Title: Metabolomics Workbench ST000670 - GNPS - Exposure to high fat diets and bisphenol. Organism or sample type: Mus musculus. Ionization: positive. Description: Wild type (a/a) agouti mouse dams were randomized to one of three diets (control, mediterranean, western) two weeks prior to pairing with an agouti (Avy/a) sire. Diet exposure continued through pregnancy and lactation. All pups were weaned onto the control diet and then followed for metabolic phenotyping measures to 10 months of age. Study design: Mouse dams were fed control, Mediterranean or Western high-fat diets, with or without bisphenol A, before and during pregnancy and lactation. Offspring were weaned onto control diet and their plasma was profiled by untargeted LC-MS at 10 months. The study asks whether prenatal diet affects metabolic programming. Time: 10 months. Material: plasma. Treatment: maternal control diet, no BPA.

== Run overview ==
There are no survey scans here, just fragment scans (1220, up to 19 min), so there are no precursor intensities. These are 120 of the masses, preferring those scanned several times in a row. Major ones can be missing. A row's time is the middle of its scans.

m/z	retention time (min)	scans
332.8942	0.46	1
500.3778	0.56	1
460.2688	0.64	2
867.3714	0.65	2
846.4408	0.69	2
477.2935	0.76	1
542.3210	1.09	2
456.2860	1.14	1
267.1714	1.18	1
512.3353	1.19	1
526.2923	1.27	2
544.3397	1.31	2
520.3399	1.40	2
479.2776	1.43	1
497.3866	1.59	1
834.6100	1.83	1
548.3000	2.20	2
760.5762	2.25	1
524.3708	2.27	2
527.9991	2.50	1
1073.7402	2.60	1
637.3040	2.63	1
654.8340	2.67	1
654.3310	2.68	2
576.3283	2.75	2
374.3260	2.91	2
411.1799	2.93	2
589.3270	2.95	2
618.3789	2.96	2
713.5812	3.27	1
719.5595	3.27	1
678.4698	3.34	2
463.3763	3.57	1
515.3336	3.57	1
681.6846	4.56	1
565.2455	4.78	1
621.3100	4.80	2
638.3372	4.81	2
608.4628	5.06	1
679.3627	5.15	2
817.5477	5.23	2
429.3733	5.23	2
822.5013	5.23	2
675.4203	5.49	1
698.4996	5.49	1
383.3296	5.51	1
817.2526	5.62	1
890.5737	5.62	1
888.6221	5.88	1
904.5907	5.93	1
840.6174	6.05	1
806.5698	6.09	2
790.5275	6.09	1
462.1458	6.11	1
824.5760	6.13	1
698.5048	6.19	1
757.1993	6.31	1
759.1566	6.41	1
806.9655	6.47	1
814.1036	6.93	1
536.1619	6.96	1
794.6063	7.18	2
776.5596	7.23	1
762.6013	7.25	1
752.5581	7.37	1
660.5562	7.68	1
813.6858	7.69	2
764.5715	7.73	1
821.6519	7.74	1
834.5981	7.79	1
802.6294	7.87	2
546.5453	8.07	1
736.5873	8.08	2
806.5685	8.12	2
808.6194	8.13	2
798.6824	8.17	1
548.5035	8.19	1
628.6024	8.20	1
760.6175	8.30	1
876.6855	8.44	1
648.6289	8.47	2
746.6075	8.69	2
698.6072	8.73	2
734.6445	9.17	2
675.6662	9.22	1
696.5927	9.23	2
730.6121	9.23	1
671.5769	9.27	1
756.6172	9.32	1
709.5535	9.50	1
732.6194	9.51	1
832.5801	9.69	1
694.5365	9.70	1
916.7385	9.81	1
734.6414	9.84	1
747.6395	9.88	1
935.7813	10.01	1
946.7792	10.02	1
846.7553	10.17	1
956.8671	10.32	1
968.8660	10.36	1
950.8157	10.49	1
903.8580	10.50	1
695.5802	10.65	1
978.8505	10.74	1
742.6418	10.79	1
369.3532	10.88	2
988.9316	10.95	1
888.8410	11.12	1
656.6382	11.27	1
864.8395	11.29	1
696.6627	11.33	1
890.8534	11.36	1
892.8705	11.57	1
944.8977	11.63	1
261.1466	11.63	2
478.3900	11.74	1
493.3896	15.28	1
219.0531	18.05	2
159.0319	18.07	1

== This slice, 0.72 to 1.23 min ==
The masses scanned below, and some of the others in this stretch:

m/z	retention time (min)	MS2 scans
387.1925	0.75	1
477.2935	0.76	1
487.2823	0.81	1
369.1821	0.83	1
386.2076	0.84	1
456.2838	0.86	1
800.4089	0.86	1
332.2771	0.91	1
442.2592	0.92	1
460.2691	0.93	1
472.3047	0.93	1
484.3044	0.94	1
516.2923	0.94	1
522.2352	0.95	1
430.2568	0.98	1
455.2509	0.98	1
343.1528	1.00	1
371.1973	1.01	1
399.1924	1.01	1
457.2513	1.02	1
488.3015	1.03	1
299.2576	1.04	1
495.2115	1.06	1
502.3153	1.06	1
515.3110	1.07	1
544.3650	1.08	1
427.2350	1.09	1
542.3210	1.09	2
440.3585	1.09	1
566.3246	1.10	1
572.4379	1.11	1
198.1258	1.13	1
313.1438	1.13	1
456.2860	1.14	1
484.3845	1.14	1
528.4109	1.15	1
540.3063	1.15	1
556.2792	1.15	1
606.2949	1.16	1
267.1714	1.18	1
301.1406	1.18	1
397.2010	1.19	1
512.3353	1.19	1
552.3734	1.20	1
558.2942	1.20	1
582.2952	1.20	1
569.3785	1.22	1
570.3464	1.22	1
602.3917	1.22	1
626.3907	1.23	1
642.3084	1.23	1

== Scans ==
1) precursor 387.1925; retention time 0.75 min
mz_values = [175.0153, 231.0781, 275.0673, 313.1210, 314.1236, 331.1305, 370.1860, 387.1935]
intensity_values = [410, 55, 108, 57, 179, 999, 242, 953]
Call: Candidate ion formulas, none certain: C19H32O6P+, score 0.35. Neutral losses: C4H8 to 331.1305.

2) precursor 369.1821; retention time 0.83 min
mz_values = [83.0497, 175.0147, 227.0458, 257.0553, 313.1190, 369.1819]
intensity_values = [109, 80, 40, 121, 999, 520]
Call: Ion formula probably C21H25N2O4+. Estimated probability 0.73.
Peaks:
83.0497 = C5H7O+
257.0553 = C13H9N2O4+ (C8H16 lost)
313.1190 = C17H17N2O4+ (C4H8 lost)
369.1819 = C21H25N2O4+ (precursor)

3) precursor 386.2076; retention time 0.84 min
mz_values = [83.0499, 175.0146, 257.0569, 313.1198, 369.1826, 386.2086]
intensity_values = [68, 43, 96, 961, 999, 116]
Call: Ion formula probably C19H33NO5P+. Estimated probability 0.57.
Peaks:
83.0499 = C5H7O+
175.0146 = C6H8O4P+
257.0569 = C11H14O5P+ (C8H19N lost)
313.1198 = C15H22O5P+ (C4H11N lost)
369.1826 = C19H30O5P+ (NH3 lost)
386.2086 = C19H33NO5P+ (precursor)

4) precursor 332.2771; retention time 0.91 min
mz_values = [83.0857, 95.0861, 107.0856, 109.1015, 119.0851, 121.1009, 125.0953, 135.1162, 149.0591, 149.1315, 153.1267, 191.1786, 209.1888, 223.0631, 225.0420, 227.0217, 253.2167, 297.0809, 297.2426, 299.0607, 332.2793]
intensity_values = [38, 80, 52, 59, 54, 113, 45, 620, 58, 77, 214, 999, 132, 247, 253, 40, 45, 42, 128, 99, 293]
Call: Ion formula probably C18H38NO4+. A better scan would help confirm this. Much of the strong signal is not assigned to this ion.

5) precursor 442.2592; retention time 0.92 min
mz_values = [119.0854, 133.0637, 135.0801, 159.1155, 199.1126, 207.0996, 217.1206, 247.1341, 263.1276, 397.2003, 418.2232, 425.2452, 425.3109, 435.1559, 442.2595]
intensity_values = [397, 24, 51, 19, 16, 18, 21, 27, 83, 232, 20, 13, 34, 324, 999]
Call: Ion formula probably C26H36NO5+. Estimated probability 0.56.
Peaks:
119.0854 = C9H11+
133.0637 = C9H9O+
135.0801 = C9H11O+
247.1341 = C15H19O3+ (C11H17NO2 lost)
263.1276 = C15H19O4+ (C11H17NO lost)
397.2003 = C24H29O5+ (C2H7N lost)
442.2595 = C26H36NO5+ (precursor)

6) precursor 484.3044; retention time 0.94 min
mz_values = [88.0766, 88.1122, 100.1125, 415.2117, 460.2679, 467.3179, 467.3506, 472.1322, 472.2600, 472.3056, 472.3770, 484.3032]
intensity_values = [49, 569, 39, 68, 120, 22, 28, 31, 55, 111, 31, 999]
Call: Candidate ion formulas, none certain: C29H42NO5+, score 0.11. Small ions: 100.1125 C6H14N+, 88.1122 C5H14N+, 88.0766 C4H10NO+.

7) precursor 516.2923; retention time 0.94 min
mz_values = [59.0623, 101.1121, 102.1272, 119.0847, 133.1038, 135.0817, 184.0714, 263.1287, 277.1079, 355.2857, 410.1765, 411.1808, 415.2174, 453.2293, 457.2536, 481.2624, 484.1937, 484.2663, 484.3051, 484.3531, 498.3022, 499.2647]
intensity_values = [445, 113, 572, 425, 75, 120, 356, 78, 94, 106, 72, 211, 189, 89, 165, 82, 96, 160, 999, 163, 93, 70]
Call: Neutral losses: CH4O to 484.2663. Small ions: 102.1272 C6H16N+.

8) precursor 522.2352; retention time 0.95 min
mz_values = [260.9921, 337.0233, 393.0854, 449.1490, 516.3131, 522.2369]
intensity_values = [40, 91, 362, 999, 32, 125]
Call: Candidate ion formulas, none certain: C23H40NO10S+, score 0.18.

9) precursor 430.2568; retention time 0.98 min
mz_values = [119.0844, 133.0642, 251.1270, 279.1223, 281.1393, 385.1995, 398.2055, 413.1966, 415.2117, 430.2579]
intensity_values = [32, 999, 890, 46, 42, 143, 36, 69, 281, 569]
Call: Candidate ion formulas, none certain: C25H36NO5+, score 0.14. Neutral losses: C2H7N to 385.1995.

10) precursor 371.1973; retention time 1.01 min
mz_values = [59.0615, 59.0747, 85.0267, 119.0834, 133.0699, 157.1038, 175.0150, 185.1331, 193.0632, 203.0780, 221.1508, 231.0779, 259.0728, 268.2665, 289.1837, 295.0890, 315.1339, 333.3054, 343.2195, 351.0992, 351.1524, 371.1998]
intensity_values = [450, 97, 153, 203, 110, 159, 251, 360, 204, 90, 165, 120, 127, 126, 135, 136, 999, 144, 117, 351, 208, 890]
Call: Neutral losses: C4H8 to 315.1339. Small ions: 59.0615 C2H7N2+.

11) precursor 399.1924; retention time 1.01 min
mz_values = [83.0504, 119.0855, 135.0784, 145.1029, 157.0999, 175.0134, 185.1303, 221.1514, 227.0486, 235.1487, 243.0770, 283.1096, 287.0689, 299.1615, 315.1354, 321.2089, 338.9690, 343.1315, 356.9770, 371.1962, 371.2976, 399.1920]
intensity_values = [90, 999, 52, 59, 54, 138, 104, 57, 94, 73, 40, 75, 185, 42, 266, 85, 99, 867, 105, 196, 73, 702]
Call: Neutral losses: CO to 371.1962, C4H8 to 343.1315. Small ions: 119.0855 C9H11+.

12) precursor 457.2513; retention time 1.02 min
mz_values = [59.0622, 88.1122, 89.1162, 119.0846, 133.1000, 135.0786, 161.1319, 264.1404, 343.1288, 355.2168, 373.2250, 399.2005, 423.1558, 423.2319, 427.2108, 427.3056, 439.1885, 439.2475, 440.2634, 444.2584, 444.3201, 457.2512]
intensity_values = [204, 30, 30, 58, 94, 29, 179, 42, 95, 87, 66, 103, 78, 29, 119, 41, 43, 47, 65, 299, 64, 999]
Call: Small ions: 161.1319 C12H17+, 88.1122 C5H14N+.

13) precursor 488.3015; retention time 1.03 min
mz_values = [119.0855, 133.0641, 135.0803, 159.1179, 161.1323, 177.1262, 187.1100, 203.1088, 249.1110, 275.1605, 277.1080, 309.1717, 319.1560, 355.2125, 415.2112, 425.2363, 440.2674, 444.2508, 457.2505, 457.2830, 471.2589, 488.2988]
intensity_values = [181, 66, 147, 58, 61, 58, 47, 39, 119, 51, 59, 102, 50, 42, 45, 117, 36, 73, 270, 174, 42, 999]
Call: Ion formula probably C28H42NO6+. Estimated probability 0.66.
Peaks:
119.0855 = C9H11+
133.0641 = C9H9O+
135.0803 = C9H11O+
159.1179 = C12H15+
161.1323 = C12H17+
177.1262 = C12H17O+
249.1110 = C14H17O4+
277.1080 = C15H17O5+
319.1560 = C18H23O5+ (C10H19NO lost)
355.2125 = C19H31O6+ (C9H11N lost)
415.2112 = C24H31O6+ (C4H11N lost)
444.2508 = C26H36O6+•
457.2830 = C27H39NO5+•
488.2988 = C28H42NO6+ (precursor)

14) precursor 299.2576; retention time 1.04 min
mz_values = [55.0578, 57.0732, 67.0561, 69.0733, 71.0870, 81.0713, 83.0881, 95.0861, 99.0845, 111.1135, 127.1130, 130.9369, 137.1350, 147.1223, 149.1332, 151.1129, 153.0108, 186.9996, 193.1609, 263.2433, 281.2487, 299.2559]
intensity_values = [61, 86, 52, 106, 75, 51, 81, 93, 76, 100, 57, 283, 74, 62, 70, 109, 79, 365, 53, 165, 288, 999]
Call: Composition C18H35O3+; not identified further.

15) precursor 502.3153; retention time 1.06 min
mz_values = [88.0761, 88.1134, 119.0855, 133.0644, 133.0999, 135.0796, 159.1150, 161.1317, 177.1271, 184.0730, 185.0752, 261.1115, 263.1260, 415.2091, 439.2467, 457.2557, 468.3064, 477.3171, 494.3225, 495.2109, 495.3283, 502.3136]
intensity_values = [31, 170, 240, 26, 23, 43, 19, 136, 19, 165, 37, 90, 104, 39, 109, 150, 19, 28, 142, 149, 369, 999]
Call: Neutral losses: C2H7N to 457.2557. Small ions: 119.0855 C9H11+, 88.0761 C4H10NO+.

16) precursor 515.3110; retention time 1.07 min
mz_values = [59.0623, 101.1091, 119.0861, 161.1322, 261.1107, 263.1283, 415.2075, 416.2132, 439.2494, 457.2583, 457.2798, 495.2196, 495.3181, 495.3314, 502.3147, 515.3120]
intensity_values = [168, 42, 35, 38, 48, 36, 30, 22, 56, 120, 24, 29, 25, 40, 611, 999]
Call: Small ions: 161.1322 C12H17+, 119.0861 C9H11+.

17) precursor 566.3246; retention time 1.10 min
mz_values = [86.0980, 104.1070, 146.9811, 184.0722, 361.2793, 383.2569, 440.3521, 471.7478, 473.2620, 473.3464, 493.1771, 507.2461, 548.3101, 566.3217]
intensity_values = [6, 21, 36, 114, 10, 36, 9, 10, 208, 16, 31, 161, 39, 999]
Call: A weak lead: LPC 20:4, C28H50NO7P, [M+Na]+. A better scan would help confirm this. Estimated probability 0.62.
Peaks:
104.1070 = C5H14NO+
146.9811 = C2H5NaO4P+
440.3521 = C27H47NNaO2+ (CH3O5P lost)
473.2620 = C22H43NaO7P+ (C6H7N lost)
507.2461 = C25H41NaO7P+ (C3H9N lost)
548.3101 = C28H48NNaO6P+ (H2O lost)
566.3217 = C28H50NNaO7P+ (precursor)

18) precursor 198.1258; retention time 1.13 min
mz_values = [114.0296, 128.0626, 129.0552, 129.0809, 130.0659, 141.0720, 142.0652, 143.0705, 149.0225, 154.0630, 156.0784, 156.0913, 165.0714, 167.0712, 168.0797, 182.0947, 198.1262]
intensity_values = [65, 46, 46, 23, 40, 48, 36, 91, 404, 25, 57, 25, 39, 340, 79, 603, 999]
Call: Small ions: 129.0552 C6H9O3+.

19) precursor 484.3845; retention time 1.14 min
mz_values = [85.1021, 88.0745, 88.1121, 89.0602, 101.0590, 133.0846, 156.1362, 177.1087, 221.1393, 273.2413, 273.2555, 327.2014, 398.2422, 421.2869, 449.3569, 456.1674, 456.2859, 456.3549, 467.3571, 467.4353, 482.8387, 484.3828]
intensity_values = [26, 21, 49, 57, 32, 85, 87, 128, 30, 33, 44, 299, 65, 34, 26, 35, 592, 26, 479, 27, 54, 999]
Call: Composition C24H54NO8+; not identified further. A better scan would help confirm this.

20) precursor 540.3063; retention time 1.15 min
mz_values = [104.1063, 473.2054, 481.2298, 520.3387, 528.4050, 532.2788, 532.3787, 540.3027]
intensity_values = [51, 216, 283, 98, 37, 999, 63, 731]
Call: Ion formula probably C26H48NNaO7P+. Much of the strong signal is not assigned to this ion.

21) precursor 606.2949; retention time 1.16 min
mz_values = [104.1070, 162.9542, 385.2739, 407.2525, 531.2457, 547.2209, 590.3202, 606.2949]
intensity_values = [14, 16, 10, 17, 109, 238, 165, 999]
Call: Ion formula probably C30H50KNO7P+. Another ion of the same compound would help confirm this.

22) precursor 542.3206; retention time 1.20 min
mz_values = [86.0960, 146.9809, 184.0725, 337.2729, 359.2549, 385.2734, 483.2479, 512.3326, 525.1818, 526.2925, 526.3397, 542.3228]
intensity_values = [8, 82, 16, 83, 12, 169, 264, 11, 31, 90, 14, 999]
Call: A weak lead: LPC 18:2, C26H50NO7P, [M+Na]+. Estimated probability 0.61.
Peaks:
146.9809 = C2H5NaO4P+
359.2549 = C21H36NaO3+ (C5H14NO4P lost)
483.2479 = C23H41NaO7P+ (C3H9N lost)
526.2925 = C25H46NNaO7P+ (CH4 lost)
542.3228 = C26H50NNaO7P+ (precursor)

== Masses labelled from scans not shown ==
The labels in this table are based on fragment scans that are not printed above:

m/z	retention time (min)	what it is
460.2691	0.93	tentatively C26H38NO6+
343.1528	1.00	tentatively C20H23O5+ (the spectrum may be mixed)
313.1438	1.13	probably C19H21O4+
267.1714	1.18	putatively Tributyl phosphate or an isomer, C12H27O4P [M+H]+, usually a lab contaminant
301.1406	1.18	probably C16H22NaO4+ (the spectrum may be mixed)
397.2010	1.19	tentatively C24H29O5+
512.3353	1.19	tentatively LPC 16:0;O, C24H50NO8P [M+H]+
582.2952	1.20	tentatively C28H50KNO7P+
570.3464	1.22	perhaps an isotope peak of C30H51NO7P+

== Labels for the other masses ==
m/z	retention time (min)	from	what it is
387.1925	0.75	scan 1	unlabelled
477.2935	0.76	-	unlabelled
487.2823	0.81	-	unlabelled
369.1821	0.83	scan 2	tentatively C21H25N2O4+
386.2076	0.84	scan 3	tentatively C19H33NO5P+
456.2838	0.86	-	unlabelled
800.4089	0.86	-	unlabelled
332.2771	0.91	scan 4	tentatively C18H38NO4+ (the spectrum may be mixed)
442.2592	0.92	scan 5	tentatively C26H36NO5+
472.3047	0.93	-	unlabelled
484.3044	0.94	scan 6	unlabelled
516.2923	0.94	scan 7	unlabelled
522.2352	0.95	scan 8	unlabelled
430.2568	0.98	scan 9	unlabelled
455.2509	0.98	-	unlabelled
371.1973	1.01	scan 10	unlabelled
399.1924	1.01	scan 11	unlabelled
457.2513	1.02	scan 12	unlabelled
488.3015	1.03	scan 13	tentatively C28H42NO6+
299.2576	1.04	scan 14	probably C18H35O3+
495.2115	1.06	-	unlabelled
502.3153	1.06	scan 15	unlabelled
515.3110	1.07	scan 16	unlabelled
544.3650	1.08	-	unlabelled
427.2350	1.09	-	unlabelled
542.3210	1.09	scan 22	tentatively LPC 18:2, C26H50NO7P [M+Na]+
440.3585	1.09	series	probably a PEG-type polymer or detergent, one of a series 44.026 Da apart in neutral mass
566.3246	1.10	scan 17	tentatively LPC 20:4, C28H50NO7P [M+Na]+
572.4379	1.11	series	probably a PEG-type polymer or detergent, one of a series 44.026 Da apart in neutral mass
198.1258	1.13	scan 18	unlabelled
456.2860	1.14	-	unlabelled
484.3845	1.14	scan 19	probably C24H54NO8+, in a PEG-type series, so probably a contaminant
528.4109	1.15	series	probably a PEG-type polymer or detergent, one of a series 44.026 Da apart in neutral mass
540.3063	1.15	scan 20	tentatively C26H48NNaO7P+ (the spectrum may be mixed)
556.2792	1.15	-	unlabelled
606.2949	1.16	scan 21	tentatively C30H50KNO7P+
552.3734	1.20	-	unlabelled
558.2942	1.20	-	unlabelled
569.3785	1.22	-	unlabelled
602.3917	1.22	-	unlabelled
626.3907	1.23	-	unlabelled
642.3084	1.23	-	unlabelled